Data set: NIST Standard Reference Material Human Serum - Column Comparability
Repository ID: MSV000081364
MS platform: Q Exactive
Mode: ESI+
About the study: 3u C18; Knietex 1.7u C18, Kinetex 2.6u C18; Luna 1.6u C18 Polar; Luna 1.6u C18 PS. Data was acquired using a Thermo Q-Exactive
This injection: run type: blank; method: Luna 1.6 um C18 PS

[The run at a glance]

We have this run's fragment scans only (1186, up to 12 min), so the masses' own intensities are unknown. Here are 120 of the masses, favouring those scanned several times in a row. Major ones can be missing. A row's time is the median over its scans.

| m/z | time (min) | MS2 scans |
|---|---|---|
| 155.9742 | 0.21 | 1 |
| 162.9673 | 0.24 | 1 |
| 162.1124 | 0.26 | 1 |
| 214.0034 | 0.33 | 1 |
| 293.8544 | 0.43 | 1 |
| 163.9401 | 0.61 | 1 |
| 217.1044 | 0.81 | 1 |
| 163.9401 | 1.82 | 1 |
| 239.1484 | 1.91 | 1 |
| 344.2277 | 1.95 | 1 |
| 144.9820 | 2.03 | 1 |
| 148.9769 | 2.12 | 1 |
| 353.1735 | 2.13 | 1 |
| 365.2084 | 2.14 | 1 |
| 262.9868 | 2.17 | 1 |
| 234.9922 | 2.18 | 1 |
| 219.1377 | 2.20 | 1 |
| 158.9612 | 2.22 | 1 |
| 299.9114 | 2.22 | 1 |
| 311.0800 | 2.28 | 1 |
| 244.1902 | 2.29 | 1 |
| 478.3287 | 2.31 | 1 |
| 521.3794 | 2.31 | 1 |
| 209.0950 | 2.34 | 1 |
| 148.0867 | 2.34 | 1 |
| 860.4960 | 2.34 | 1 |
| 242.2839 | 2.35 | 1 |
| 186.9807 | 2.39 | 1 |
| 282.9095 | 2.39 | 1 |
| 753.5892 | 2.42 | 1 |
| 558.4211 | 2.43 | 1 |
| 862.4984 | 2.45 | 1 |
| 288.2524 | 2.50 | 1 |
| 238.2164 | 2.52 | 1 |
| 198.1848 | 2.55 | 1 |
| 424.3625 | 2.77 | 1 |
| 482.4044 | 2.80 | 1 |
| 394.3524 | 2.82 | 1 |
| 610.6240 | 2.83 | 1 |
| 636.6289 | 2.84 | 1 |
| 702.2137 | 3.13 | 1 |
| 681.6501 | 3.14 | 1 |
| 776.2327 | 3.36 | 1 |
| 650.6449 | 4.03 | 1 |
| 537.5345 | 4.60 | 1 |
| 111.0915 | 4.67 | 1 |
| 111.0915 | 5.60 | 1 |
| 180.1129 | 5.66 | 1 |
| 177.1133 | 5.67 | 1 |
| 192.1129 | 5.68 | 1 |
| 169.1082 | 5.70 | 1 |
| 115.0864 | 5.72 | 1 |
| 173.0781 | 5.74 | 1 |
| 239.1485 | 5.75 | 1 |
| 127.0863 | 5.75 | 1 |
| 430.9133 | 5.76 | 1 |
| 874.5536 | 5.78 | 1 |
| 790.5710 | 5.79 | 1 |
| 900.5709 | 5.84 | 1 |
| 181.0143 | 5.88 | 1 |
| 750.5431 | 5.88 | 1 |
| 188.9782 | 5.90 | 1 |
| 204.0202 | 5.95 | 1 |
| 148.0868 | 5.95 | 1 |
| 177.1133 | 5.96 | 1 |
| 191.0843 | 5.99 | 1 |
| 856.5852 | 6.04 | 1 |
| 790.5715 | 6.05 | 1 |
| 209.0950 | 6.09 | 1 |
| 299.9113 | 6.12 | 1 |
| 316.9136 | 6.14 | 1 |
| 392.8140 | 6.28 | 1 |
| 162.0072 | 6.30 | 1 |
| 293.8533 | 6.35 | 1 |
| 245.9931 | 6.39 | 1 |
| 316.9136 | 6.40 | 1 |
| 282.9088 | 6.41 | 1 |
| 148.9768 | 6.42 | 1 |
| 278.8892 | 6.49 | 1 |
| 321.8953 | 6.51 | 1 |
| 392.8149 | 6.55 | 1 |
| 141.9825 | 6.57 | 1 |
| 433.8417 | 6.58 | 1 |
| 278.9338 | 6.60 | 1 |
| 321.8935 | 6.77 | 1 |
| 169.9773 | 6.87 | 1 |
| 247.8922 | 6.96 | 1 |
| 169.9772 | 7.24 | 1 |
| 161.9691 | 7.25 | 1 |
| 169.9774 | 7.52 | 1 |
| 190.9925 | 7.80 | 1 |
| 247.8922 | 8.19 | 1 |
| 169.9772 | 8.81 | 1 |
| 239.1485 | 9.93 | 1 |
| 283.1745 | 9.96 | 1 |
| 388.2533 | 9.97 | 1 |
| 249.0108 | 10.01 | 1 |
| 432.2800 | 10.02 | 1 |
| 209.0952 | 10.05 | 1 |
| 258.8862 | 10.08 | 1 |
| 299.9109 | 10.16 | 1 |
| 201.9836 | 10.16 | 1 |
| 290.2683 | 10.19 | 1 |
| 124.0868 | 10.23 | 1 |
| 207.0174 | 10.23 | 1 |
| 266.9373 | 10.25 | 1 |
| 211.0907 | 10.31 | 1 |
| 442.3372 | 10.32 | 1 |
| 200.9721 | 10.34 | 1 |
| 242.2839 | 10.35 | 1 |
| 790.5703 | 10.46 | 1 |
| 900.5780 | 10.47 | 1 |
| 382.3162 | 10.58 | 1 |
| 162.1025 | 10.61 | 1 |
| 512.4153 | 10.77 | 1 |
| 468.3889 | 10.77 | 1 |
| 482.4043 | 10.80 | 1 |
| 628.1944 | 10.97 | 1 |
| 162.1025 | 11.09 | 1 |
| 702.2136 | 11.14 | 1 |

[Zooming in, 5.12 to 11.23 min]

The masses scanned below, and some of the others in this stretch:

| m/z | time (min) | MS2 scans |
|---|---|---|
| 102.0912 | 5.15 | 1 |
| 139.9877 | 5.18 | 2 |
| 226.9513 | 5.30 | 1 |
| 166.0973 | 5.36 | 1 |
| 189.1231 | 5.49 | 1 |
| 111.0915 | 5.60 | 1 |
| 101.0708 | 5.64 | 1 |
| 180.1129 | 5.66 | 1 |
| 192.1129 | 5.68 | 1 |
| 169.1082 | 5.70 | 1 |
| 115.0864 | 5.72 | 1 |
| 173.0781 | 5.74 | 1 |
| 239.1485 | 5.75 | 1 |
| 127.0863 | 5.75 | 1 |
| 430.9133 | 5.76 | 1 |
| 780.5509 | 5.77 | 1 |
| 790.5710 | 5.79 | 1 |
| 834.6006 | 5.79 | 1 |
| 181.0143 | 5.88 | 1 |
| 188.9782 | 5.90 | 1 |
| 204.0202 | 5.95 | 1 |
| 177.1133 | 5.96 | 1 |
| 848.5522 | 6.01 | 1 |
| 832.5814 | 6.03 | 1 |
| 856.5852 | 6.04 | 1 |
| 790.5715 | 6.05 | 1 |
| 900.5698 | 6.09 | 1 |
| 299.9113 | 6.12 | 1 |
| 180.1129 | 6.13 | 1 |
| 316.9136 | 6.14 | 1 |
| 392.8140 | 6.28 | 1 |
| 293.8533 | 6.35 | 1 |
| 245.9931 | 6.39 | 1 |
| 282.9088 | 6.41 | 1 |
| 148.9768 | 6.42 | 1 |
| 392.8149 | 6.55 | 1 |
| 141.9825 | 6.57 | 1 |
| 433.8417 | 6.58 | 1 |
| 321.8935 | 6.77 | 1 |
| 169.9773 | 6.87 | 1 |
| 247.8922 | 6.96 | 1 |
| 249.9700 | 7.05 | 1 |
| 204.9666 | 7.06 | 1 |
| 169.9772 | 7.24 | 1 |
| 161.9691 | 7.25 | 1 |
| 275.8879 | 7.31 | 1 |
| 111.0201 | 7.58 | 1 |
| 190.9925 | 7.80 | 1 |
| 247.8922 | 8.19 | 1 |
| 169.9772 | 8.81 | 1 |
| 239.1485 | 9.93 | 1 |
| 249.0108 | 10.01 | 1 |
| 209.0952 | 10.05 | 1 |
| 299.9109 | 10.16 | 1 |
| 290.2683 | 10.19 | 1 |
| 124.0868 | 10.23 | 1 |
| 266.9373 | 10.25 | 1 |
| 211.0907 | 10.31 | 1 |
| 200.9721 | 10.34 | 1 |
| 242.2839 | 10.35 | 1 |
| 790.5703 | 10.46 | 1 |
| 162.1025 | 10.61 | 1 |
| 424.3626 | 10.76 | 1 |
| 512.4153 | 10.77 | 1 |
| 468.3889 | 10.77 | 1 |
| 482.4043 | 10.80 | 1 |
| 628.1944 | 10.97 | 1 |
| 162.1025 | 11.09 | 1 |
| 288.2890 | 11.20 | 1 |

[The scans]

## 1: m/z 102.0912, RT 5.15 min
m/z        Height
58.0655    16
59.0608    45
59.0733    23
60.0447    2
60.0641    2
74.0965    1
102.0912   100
Ion formula C5H12NO+; adduct and structure open.

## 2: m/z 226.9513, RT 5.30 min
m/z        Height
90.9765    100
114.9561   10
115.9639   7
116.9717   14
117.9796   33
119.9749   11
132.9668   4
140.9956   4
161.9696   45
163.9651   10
Reads as salt cluster ion. Confidence 0.80.

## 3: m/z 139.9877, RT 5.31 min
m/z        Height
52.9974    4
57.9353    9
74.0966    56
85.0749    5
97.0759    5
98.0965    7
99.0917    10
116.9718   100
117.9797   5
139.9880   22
Reads as nickel adduct ion (NiC4H6N2+). Confidence 0.60.

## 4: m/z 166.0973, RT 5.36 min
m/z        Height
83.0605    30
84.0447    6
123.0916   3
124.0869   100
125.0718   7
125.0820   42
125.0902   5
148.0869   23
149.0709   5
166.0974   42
Ion C8H12N3O+, likely [M+H]+ of C8H11N3O; structure open. Confidence 0.89.
Peaks:
  83.0605: C4H7N2+ (loss of C4H5NO)
  84.0447: C4H6NO+ (loss of C4H6N2)
  124.0869: C6H10N3+ (loss of C2H2O)
  125.0718: C6H9N2O+ (loss of C2H3N)
  148.0869: C8H10N3+ (loss of H2O)
  149.0709: C8H9N2O+ (loss of NH3)
  166.0974: C8H12N3O+ precursor
Ranked candidates for C8H11N3O [M+H]+:
  N-(2,5-dimethylpyrimidin-4-yl)acetamide, CC(=O)Nc1nc(C)ncc1C (in silico), p=0.09
  CC(=O)Nc1cnc(C)nc1C (in silico), p=0.04
  CC(=O)Nc1nc(C)cnc1C (in silico), p=0.04
  none of these, p=0.83

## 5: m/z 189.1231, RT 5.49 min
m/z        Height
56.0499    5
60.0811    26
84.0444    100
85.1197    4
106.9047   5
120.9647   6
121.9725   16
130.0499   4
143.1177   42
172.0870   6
Ion C8H17N2O3+, likely [M+H]+ of C8H16N2O3; structure open. Confidence 0.72.
Peaks:
  56.0499: C3H6N+
  60.0811: C3H10N+
  84.0444: C4H6NO+
  130.0499: C5H8NO3+ (loss of C3H9N)
  143.1177: C7H15N2O+ (loss of CH2O2)
Ranked candidates for C8H16N2O3 [M+H]+:
  CC(C)NC(=O)CCC(N)C(=O)O, p=0.25
  2-amino-5-oxo-5-(propylamino)pentanoic acid, CCCNC(=O)CCC(N)C(=O)O, p=0.12
  DIBOA tetrahexose, C[N+](C)(C)C(CCC(N)=O)C(=O)[O-], p=0.06
  none of these, p=0.57

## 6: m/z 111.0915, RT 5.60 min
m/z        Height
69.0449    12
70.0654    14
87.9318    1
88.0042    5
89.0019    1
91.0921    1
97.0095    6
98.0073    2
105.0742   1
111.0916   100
Ion formula C6H11N2+; adduct and structure open. This scan alone may not settle the call. Confidence 0.94.
Peaks:
  69.0449: C3H5N2+ (loss of C3H6)
  70.0654: C4H8N+ (loss of C2H3N)
  111.0916: C6H11N2+ precursor

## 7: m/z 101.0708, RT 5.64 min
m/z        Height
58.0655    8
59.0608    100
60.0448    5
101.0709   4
Ion C4H9N2O+, likely [M+H]+ of C4H8N2O; structure open. Confidence 0.89.
Peaks:
  58.0655: C3H8N+ (loss of HNCO)
  59.0608: C2H7N2+ (loss of C2H2O)
  60.0448: C2H6NO+ (loss of C2H3N)
  101.0709: C4H9N2O+ precursor

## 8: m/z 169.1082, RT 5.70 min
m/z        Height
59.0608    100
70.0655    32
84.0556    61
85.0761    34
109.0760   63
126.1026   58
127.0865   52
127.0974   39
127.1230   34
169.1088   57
Ion C7H13N4O+, likely [M+H]+ of C7H12N4O; structure open. Confidence 0.83.
Peaks:
  59.0608: C2H7N2+
  70.0655: C4H8N+ (loss of C3H5N3O)
  84.0556: C3H6N3+ (loss of C4H7NO)
  85.0761: C4H9N2+ (loss of C3H4N2O)
  109.0760: C6H9N2+ (loss of CH4N2O)
  126.1026: C6H12N3+ (loss of HNCO)
  127.0865: C6H11N2O+ (loss of CH2N2)
  127.0974: C5H11N4+ (loss of C2H2O)
  169.1088: C7H13N4O+ precursor

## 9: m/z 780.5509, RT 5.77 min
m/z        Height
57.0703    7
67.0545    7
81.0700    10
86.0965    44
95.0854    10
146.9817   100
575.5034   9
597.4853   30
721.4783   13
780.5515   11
Ion C42H80NNaO8P+, likely [M+Na]+ of C42H80NO8P; structure open. Confidence 0.82.
Peaks:
  57.0703: C4H9+
  67.0545: C5H7+
  81.0700: C6H9+
  86.0965: C5H12N+
  95.0854: C7H11+
  146.9817: C2H5NaO4P+
  721.4783: C39H71NaO8P+ (loss of C3H9N)
  780.5515: C42H80NNaO8P+ precursor

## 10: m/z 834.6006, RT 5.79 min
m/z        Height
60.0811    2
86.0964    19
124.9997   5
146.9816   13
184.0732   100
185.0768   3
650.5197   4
Lipid PC 40:6 (C48H84NO8P, [M+H]+); chains and positions are not fixed. Confidence 0.98.
Peaks:
  86.0964: C5H12N+
  124.9997: C2H6O4P+
  184.0732: C5H15NO4P+

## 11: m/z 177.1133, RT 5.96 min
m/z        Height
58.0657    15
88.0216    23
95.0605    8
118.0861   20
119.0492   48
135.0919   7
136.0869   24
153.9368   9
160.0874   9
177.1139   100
Tentative composition C9H13N4+. This ion alone may not settle the call.

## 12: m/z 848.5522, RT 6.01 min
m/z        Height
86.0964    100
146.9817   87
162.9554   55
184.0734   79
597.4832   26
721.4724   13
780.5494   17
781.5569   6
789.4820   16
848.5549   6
Neutral losses: C3H9N to 789.4820.

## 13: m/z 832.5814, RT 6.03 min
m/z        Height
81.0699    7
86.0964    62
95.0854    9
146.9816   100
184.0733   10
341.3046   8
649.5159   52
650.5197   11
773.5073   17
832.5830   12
Tentative composition C46H84NNaO8P+. Confidence 0.85. Likely class: Glycerophospholipids.
Peaks:
  81.0699: C6H9+
  86.0964: C5H12N+
  95.0854: C7H11+
  146.9816: C2H5NaO4P+
  341.3046: C21H41O3+
  773.5073: C43H75NaO8P+ (loss of C3H9N)
  832.5830: C46H84NNaO8P+ precursor

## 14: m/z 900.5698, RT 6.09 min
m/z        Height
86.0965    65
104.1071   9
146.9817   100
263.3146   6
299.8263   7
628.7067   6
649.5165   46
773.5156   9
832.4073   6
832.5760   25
No confident match or formula.

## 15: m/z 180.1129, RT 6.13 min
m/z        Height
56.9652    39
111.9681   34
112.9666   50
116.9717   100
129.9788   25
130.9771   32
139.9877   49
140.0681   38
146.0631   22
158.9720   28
Tentative composition C9H14N3O+. This spectrum alone may not be enough to confirm it. Some main peaks are unassigned, so the spectrum may be mixed.

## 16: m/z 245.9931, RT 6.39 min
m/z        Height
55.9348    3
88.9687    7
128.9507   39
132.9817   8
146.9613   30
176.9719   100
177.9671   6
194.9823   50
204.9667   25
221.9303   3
Reads as inorganic or metal-containing ion. Confidence 0.80.

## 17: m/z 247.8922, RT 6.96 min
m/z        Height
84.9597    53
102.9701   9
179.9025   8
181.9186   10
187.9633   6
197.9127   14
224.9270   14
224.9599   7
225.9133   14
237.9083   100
Reads as inorganic or metal-containing ion. Confidence 0.80.

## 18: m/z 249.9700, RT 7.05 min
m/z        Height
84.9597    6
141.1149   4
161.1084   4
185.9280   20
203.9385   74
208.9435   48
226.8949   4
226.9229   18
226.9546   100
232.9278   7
Reads as inorganic or metal-containing ion. Confidence 0.80.

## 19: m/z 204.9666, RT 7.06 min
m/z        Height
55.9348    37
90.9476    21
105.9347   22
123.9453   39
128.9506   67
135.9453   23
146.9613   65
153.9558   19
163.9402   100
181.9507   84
Reads as inorganic or metal-containing ion. Confidence 0.80.

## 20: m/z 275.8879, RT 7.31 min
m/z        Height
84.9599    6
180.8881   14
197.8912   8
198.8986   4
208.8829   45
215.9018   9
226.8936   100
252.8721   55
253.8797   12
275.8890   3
Reads as inorganic or metal-containing ion. Confidence 0.80.

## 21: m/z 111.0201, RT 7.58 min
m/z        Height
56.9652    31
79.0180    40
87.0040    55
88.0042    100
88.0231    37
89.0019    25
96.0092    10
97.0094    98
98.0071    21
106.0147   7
No annotation.

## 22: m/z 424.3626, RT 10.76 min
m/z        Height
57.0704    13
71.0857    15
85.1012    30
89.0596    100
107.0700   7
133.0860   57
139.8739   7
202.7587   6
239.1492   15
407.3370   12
[M+NH4]+ of C22H46O6: Laureth-5, CCCCCCCCCCCCOCCOCCOCCOCCOCCO, or an isomer much like it. Confidence 0.92.
Peaks:
  57.0704: C4H9+
  71.0857: C5H11+
  85.1012: C6H13+
  107.0700: C4H11O3+
  239.1492: C10H23O6+
  407.3370: C22H47O6+ (loss of NH3)
Ranked candidates for C22H46O6 [M+NH4]+:
  Laureth-5, CCCCCCCCCCCCOCCOCCOCCOCCOCCO, p=0.34
  CCCCCC(C)CCCCCOCCOCCOCCOCCOCCO, p=0.07
  CCCCCCCCC(C)CCOCCOCCOCCOCCOCCO, p=0.06
  CCCCCCC(C)CCCCOCCOCCOCCOCCOCCO, p=0.03
  none of these, p=0.50

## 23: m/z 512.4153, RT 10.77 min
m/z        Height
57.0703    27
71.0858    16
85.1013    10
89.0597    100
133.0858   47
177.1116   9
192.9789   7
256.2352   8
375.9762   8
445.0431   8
Ion C26H58NO8+, likely [M+NH4]+ of C26H54O8; structure open. Confidence 0.95. Likely class: Organooxygen compounds.
Peaks:
  57.0703: C4H9+
  71.0858: C5H11+
  85.1013: C6H13+
  89.0597: C4H9O2+
  133.0858: C6H13O3+
  177.1116: C8H17O4+
Ranked candidates for C26H54O8 [M+NH4]+:
  Dodecylheptaglycol, CCCCCCCCCCCCOCCOCCOCCOCCOCCOCCOCCO, p=0.51
  none of these, p=0.49

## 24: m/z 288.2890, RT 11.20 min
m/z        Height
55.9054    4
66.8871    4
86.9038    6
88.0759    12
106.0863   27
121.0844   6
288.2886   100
Ion formula C17H38NO2+; adduct and structure open. Confidence 0.99.
Peaks:
  88.0759: C4H10NO+
  106.0863: C4H12NO2+
  288.2886: C17H38NO2+ precursor

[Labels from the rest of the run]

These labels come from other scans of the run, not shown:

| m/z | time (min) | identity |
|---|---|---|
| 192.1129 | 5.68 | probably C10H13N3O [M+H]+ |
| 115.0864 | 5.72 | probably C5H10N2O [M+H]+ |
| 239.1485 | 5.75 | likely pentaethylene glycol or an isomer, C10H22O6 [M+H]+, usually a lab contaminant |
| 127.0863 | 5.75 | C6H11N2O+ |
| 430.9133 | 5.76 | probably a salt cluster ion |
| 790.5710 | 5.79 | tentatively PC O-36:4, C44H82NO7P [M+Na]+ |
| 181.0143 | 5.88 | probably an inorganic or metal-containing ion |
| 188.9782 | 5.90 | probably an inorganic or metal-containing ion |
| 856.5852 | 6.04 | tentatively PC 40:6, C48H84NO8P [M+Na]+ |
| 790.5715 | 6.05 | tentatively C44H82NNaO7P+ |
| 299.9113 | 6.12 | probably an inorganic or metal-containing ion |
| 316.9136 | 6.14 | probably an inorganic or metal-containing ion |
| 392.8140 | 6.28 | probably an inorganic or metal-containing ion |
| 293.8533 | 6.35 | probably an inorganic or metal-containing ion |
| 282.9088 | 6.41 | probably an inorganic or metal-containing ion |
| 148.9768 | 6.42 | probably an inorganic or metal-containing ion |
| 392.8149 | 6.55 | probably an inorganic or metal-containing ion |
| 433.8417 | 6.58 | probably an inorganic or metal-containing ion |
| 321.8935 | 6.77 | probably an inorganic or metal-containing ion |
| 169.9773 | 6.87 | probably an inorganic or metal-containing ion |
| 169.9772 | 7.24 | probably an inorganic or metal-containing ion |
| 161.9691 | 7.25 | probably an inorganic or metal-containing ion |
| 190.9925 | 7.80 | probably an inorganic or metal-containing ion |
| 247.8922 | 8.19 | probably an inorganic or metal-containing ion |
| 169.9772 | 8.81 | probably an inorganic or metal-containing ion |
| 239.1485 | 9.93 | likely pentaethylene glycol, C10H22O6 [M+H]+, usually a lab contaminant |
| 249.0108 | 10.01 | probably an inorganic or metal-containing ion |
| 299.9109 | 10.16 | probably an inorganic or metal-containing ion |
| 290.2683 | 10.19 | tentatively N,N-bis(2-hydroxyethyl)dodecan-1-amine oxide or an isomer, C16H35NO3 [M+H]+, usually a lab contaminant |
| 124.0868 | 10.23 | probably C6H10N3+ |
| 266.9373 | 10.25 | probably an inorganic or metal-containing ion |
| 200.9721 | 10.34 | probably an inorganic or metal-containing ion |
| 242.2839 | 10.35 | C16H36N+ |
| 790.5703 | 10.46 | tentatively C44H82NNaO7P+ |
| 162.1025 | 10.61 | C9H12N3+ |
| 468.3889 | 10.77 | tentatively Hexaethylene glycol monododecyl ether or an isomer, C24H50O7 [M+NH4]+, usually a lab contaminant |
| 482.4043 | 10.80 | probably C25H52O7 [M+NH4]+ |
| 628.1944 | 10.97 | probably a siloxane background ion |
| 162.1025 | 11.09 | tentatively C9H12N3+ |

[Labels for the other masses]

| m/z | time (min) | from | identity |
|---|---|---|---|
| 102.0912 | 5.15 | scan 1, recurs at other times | probably C5H12NO+ (perhaps background, or a peak's tail) |
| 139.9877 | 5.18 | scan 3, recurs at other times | probably a nickel adduct ion (perhaps background, or a peak's tail) |
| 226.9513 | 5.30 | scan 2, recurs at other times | probably a salt cluster ion (perhaps background, or a peak's tail) |
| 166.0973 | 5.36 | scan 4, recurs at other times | probably C8H11N3O [M+H]+ (perhaps background, or a peak's tail) |
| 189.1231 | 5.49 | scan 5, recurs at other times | probably C8H16N2O3 [M+H]+ (perhaps background, or a peak's tail) |
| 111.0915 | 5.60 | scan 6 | probably C6H11N2+ |
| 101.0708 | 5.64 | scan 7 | probably C4H8N2O [M+H]+ |
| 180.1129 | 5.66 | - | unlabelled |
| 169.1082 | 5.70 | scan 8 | probably C7H12N4O [M+H]+ |
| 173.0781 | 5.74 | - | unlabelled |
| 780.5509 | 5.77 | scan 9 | probably C42H80NO8P [M+Na]+ |
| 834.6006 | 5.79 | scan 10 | PC 40:6, C48H84NO8P [M+H]+ |
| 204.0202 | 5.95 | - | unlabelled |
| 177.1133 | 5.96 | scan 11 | tentatively C9H13N4+ |
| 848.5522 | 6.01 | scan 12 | unlabelled |
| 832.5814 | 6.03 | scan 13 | tentatively C46H84NNaO8P+ |
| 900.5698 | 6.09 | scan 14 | unlabelled |
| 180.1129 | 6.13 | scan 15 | tentatively C9H14N3O+ (the spectrum may be mixed) |
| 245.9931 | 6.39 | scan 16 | probably an inorganic or metal-containing ion |
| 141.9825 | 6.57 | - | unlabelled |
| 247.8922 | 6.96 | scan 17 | probably an inorganic or metal-containing ion |
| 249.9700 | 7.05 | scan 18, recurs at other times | probably an inorganic or metal-containing ion (perhaps background, or a peak's tail) |
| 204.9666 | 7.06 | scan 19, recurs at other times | probably an inorganic or metal-containing ion (perhaps background, or a peak's tail) |
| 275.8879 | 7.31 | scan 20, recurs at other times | probably an inorganic or metal-containing ion (perhaps background, or a peak's tail) |
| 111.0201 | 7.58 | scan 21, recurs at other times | unlabelled (perhaps background, or a peak's tail) |
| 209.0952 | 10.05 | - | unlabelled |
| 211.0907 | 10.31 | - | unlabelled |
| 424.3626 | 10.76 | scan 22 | Laureth-5 or an isomer, C22H46O6 [M+NH4]+, usually a lab contaminant |
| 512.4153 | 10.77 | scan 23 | probably C26H54O8 [M+NH4]+ |
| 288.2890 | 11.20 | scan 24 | C17H38NO2+ |